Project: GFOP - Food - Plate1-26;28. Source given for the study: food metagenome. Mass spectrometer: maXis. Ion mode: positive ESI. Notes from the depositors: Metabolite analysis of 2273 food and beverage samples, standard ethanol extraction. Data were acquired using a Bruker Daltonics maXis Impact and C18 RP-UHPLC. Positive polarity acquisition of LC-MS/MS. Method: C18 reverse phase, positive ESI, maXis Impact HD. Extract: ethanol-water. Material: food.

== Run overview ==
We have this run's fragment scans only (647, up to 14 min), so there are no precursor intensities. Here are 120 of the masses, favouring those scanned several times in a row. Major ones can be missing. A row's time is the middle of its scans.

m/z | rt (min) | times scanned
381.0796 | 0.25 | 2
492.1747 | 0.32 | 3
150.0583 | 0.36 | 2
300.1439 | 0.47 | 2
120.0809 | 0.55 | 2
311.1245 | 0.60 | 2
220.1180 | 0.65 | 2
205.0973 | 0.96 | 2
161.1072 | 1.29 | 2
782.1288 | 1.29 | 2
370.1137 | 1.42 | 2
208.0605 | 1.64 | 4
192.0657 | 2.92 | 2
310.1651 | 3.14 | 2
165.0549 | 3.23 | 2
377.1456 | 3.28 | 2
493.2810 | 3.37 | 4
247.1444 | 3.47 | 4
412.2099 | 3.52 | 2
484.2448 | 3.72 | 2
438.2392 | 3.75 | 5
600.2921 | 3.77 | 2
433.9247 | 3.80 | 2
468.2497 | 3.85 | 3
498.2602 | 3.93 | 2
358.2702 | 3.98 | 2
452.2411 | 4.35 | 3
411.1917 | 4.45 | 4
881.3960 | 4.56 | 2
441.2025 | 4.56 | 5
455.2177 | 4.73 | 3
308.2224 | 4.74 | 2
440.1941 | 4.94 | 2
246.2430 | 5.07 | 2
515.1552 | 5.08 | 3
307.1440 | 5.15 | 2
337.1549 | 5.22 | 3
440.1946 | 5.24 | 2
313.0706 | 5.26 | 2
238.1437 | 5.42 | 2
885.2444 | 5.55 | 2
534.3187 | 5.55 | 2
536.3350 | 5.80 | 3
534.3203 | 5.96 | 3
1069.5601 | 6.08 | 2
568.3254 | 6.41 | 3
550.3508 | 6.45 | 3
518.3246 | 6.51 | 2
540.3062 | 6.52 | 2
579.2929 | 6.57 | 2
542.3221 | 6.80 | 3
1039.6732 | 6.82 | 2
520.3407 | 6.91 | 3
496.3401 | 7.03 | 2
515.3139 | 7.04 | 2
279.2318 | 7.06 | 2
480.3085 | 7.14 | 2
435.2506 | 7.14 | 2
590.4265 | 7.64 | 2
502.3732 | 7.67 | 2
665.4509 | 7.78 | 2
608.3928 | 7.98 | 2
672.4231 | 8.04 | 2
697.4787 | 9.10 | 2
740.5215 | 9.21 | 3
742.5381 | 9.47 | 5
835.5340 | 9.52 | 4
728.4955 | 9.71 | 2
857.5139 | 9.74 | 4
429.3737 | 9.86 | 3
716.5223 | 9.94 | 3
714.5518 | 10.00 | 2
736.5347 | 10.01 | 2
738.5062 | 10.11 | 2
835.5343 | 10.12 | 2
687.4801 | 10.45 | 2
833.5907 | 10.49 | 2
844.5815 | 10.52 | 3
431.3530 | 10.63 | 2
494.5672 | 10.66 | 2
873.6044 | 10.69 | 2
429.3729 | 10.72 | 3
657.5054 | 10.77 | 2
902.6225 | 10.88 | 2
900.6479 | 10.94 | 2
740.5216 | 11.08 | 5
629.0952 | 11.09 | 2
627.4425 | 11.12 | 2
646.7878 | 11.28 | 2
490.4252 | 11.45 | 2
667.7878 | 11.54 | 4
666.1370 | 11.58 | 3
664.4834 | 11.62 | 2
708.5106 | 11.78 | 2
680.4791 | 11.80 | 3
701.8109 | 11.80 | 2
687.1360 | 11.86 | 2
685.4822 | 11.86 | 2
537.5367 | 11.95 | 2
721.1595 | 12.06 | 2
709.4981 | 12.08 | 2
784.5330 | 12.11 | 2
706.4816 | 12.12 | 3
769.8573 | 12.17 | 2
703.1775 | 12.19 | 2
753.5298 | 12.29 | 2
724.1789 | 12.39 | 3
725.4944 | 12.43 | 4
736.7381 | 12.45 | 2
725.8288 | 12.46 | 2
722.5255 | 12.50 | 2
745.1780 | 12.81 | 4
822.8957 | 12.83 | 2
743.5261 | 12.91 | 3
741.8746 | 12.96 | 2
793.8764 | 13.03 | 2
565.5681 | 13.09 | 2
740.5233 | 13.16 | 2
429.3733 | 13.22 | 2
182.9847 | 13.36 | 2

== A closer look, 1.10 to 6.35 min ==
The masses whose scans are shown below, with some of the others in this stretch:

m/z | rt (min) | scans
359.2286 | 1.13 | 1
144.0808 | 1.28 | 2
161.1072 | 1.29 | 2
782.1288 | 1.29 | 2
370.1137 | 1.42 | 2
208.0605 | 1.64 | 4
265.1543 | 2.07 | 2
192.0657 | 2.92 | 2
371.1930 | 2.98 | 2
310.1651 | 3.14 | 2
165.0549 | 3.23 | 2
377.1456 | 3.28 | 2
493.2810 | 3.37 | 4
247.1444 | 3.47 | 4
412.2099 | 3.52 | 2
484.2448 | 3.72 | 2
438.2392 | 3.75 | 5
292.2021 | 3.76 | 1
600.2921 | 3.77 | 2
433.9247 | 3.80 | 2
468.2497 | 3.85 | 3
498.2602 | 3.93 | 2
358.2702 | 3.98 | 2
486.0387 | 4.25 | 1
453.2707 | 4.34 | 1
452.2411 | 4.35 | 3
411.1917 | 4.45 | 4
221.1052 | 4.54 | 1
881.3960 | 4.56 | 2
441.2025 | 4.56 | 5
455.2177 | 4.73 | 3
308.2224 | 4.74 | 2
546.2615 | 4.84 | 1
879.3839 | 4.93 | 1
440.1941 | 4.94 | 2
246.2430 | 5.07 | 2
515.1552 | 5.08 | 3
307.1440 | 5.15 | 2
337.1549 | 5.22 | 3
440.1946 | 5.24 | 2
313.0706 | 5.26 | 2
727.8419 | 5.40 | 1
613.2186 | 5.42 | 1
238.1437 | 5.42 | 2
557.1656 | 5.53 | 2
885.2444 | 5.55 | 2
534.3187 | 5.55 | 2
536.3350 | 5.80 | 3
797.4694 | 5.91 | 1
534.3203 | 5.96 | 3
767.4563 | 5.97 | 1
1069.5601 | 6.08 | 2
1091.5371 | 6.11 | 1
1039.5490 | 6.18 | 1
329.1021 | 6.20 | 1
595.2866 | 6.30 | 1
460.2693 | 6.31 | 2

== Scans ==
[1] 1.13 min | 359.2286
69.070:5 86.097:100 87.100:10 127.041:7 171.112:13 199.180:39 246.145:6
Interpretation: [M+H]+ of C16H30N4O5; a weak lead is Ile-Leu-Asn, CCC(C)C(N)C(=O)NC(CC(C)C)C(=O)NC(CC(N)=O)C(=O)O or something close to it. Class: Polypeptides.
Candidates for C16H30N4O5 [M+H]+, with the chance of each:
  Ile-Leu-Asn, CCC(C)C(N)C(=O)NC(CC(C)C)C(=O)NC(CC(N)=O)C(=O)O, p=0.10
  Leu-Leu-Asn, CC(C)CC(N)C(=O)NC(CC(C)C)C(=O)NC(CC(N)=O)C(=O)O, p=0.06
  Leu-Ile-Asn, CCC(C)C(NC(=O)C(N)CC(C)C)C(=O)NC(CC(N)=O)C(=O)O, p=0.05
  Ile-Ile-Asn, CCC(C)C(N)C(=O)NC(C(=O)NC(CC(N)=O)C(=O)O)C(C)CC, p=0.05
  none of these, p=0.74

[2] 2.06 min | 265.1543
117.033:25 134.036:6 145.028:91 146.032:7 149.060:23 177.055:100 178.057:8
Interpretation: Neutral formula C14H20N2O3 ([M+H]+); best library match Feruloylputrescine, SMILES COc1cc(C=CC(=O)NCCCCN)ccc1O. Belongs to Phenylpropanoids and polyketides / Cinnamic acids and derivatives.

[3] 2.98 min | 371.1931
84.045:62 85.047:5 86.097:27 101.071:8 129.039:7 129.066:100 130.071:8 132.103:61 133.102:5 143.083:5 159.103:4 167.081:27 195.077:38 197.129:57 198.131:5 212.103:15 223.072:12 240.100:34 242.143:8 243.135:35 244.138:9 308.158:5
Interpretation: Likely formula C16H26N4O6 ([M+H]+, ion C16H27N4O6+).
Candidates for C16H26N4O6 [M+H]+, with the chance of each:
  CC(C)CC(NC(=O)C(CCC(N)=O)NC(=O)C1CCC(=O)N1)C(=O)O (in silico), p=0.09
  CCC(C)C(NC(=O)C(CCC(N)=O)NC(=O)C1CCC(=O)N1)C(=O)O (in silico), p=0.03
  none of these, p=0.88

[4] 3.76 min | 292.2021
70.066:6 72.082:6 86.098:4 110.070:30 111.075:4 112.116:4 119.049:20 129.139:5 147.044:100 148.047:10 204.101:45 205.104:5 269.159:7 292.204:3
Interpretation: Best ion formula, uncertain: C16H26N3O2+. May be an in-source fragment.

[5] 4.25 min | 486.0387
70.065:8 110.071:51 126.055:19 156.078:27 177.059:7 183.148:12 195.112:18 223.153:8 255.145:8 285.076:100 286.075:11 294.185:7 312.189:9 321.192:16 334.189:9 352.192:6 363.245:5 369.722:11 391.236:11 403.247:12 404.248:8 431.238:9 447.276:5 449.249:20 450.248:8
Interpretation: Fragments with one fitting formula: 126.055 C6H8NO2+, 110.071 C5H8N3+, 70.065 C4H8N+. Possible markers: 110.071 (histidine immonium). No confident formula. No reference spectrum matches.

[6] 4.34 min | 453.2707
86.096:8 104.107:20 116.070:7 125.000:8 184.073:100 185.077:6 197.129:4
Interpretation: Fragments with one fitting formula: 116.070 C5H10NO2+, 104.107 C5H14NO+, 86.096 C5H12N+. Possible markers: 104.107 (choline). No confident formula. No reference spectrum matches.

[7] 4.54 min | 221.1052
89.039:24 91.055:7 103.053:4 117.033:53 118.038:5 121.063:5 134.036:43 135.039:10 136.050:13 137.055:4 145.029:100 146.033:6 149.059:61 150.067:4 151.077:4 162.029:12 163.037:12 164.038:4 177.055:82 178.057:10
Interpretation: Probably not a sample metabolite as such: calcium adduct ion, CaC6H19N3O3+.

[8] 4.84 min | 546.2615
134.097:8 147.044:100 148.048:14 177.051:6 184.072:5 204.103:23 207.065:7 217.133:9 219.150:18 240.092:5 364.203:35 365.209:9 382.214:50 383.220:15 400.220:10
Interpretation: Likely formula C31H35N3O6 ([M+H]+, ion C31H36N3O6+).

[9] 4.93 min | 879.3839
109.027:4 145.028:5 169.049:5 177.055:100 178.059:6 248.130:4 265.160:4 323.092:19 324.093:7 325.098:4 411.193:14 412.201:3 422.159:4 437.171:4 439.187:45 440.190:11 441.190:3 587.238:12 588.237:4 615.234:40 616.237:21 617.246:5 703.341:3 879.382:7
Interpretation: Likely formula C48H54N4O12 ([M+H]+, ion C48H55N4O12+).

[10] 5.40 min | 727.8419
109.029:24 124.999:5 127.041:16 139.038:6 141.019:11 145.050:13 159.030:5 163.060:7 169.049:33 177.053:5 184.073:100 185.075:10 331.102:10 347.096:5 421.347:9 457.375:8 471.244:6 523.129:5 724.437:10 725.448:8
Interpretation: Fragments with one fitting formula: 163.060 C6H11O5+, 141.019 C6H5O4+, 109.029 C6H5O2+. No confident formula. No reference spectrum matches.

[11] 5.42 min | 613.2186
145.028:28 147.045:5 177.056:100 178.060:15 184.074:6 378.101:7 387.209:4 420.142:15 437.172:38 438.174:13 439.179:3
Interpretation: Best ion formula, uncertain: C34H33N2O9+.

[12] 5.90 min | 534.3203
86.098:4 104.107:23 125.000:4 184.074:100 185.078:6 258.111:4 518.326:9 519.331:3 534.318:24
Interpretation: Likely the lipid PC 18:2 (C26H48NO8P, [M+H]+).

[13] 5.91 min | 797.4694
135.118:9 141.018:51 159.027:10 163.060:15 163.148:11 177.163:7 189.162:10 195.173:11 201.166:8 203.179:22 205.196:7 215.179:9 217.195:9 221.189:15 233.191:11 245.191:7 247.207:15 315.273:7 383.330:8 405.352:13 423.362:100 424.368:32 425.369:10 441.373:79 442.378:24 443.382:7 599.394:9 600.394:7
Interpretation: [M+H]+ of C42H68O14; a weak lead is Soyasaponin III, CC1(C)CC(O)C2(C)CCC3(C)C(=CCC4C5(C)CCC(OC6OC(C(=O)O)C(O)C(O)C6OC6OC(CO)C(O)C(O)C6O)C(C)(CO)C5CCC43C)C2C1 or something close to it. Class: Prenol lipids.

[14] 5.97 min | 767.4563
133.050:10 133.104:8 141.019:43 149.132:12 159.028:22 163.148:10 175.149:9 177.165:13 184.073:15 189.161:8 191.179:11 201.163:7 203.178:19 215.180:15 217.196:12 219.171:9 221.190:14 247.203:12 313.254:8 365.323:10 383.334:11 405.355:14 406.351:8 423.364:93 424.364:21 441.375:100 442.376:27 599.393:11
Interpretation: Ion formula C41H67O13+; adduct and structure open.

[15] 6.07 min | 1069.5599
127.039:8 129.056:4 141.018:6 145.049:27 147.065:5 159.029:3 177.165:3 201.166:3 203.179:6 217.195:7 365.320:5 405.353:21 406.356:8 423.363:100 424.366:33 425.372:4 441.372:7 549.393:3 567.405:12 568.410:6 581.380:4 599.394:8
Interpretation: [M+H]+ of C54H84O21; probably Soyasaponin bg, CC1=C(O)C(=O)CC(OC2CC(C)(C)CC3C4=CCC5C6(C)CCC(OC7OC(C(=O)O)C(O)C(O)C7OC7OC(CO)C(O)C(O)C7OC7OC(C)C(O)C(O)C7O)C(C)(CO)C6CCC5(C)C4(C)CCC23C)O1 or a near isomer.

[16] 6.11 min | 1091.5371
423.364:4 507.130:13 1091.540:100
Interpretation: [M+Na]+ of C54H84O21; probably Soyasaponin bg, CC1=C(O)C(=O)CC(OC2CC(C)(C)CC3C4=CCC5C6(C)CCC(OC7OC(C(=O)O)C(O)C(O)C7OC7OC(CO)C(O)C(O)C7OC7OC(C)C(O)C(O)C7O)C(C)(CO)C6CCC5(C)C4(C)CCC23C)O1 or a near isomer. This scan alone may not settle the call.

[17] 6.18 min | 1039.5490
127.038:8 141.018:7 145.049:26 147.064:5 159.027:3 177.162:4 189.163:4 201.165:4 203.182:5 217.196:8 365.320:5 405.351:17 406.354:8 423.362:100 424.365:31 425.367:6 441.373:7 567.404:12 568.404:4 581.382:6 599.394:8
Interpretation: [M+H]+ of C53H82O20; probably 3-Rha(1-2)Ara(1-2)GluA-22-DDMP Soyasaponenol B (NMR), CC1=C(O)C(=O)CC(OC2CC(C)(C)CC3C4=CCC5C6(C)CCC(OC7OC(C(=O)O)C(O)C(O)C7OC7OCC(O)C(O)C7OC7OC(C)C(O)C(O)C7O)C(C)(CO)C6CCC5(C)C4(C)CCC23C)O1 or a near isomer. Class: Organooxygen compounds.

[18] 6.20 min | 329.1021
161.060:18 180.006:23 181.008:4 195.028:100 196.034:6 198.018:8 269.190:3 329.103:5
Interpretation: [M+H]+ of C18H16O6, probably Betagarin, COc1ccccc1C1CC(=O)c2c(cc3c(c2OC)OCO3)O1. Class: Flavonoids.
Candidates for C18H16O6 [M+H]+, with the chance of each:
  Betagarin, COc1ccccc1C1CC(=O)c2c(cc3c(c2OC)OCO3)O1, p=0.73
  none of these, p=0.27

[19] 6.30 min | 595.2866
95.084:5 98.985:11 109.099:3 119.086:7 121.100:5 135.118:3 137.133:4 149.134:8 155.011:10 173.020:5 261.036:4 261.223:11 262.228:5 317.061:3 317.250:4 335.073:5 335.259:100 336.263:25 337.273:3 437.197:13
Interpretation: Likely the lipid LPI 18:3 (C27H47O12P, [M+H]+).

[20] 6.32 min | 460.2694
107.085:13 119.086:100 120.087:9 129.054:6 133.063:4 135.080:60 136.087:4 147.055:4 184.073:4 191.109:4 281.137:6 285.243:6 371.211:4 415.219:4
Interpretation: Best ion formula, uncertain: C26H38NO6+. This scan alone may not settle the call.

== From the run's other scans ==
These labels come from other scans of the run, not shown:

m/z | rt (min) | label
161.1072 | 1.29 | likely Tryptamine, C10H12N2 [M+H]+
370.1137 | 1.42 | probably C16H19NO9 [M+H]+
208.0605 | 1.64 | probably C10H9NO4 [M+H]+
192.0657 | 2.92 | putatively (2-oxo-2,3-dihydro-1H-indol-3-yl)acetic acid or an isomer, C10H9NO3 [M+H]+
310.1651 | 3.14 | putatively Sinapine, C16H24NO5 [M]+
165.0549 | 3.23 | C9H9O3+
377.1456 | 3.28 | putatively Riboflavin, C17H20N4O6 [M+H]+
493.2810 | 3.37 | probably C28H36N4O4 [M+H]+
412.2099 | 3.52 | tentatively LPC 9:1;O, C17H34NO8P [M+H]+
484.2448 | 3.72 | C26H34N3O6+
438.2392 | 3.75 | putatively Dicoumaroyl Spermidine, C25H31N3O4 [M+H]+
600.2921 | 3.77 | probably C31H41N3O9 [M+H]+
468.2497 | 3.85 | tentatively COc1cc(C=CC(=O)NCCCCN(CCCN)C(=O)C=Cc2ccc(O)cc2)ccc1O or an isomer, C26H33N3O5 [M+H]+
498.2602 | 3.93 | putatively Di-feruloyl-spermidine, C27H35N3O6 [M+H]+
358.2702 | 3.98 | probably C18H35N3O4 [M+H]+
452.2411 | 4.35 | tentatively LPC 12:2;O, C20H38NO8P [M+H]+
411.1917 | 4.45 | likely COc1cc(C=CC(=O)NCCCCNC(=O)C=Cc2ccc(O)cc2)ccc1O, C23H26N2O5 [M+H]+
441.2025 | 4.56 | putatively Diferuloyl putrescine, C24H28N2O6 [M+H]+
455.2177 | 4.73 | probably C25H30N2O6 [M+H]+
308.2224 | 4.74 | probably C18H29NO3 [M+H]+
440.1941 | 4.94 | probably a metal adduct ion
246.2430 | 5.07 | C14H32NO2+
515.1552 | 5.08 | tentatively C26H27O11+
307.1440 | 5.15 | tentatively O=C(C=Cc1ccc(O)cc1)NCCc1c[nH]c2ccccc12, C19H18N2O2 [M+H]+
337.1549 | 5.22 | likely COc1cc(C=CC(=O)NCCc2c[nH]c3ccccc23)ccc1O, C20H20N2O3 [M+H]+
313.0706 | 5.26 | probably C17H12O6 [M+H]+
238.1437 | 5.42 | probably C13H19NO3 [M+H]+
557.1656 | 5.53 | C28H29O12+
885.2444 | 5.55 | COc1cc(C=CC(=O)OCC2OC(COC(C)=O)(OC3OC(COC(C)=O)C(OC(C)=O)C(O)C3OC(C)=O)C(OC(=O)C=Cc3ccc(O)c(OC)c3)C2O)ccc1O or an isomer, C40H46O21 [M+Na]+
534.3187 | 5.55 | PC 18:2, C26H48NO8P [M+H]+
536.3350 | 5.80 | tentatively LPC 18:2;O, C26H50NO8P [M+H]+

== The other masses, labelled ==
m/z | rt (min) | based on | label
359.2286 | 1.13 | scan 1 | tentatively Ile-Leu-Asn or an isomer, C16H30N4O5 [M+H]+
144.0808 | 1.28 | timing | probably [M+H-NH3]+ of the molecule that gives 161.1072 (likely Tryptamine)
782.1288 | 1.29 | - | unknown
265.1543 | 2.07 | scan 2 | putatively Feruloylputrescine, C14H20N2O3 [M+H]+
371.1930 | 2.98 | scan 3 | probably C16H26N4O6 [M+H]+
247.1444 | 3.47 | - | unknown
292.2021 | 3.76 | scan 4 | tentatively C16H26N3O2+
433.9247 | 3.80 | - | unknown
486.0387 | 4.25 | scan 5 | unknown
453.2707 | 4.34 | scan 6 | unknown
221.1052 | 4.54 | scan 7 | probably a calcium adduct ion
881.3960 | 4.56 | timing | probably [2M+H]+ of the molecule that gives 441.2025 (putatively Diferuloyl putrescine)
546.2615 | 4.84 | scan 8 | probably C31H35N3O6 [M+H]+
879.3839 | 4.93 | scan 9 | probably C48H54N4O12 [M+H]+
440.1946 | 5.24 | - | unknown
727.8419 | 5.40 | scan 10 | unknown
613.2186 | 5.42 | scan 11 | tentatively C34H33N2O9+
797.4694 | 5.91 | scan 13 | tentatively Soyasaponin III or an isomer, C42H68O14 [M+H]+
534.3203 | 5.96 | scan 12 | likely PC 18:2, C26H48NO8P [M+H]+
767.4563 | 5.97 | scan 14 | probably C41H67O13+
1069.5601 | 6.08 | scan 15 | likely Soyasaponin bg or an isomer, C54H84O21 [M+H]+
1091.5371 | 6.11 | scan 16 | likely Soyasaponin bg or an isomer, C54H84O21 [M+Na]+
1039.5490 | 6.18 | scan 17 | likely 3-Rha(1-2)Ara(1-2)GluA-22-DDMP Soyasaponenol B (NMR) or an isomer, C53H82O20 [M+H]+
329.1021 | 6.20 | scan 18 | likely Betagarin, C18H16O6 [M+H]+
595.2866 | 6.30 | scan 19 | likely LPI 18:3, C27H47O12P [M+H]+
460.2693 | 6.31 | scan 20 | tentatively C26H38NO6+

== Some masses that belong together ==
- At 1.29 min, 2 masses probably come from one molecule, likely Tryptamine (C10H12N2): 161.1072 [M+H]+ and 144.0808 [M+H-NH3]+.
- At 4.56 min, 2 masses probably come from one molecule, putatively Diferuloyl putrescine (C24H28N2O6): 441.2025 [M+H]+ and 881.3960 [2M+H]+.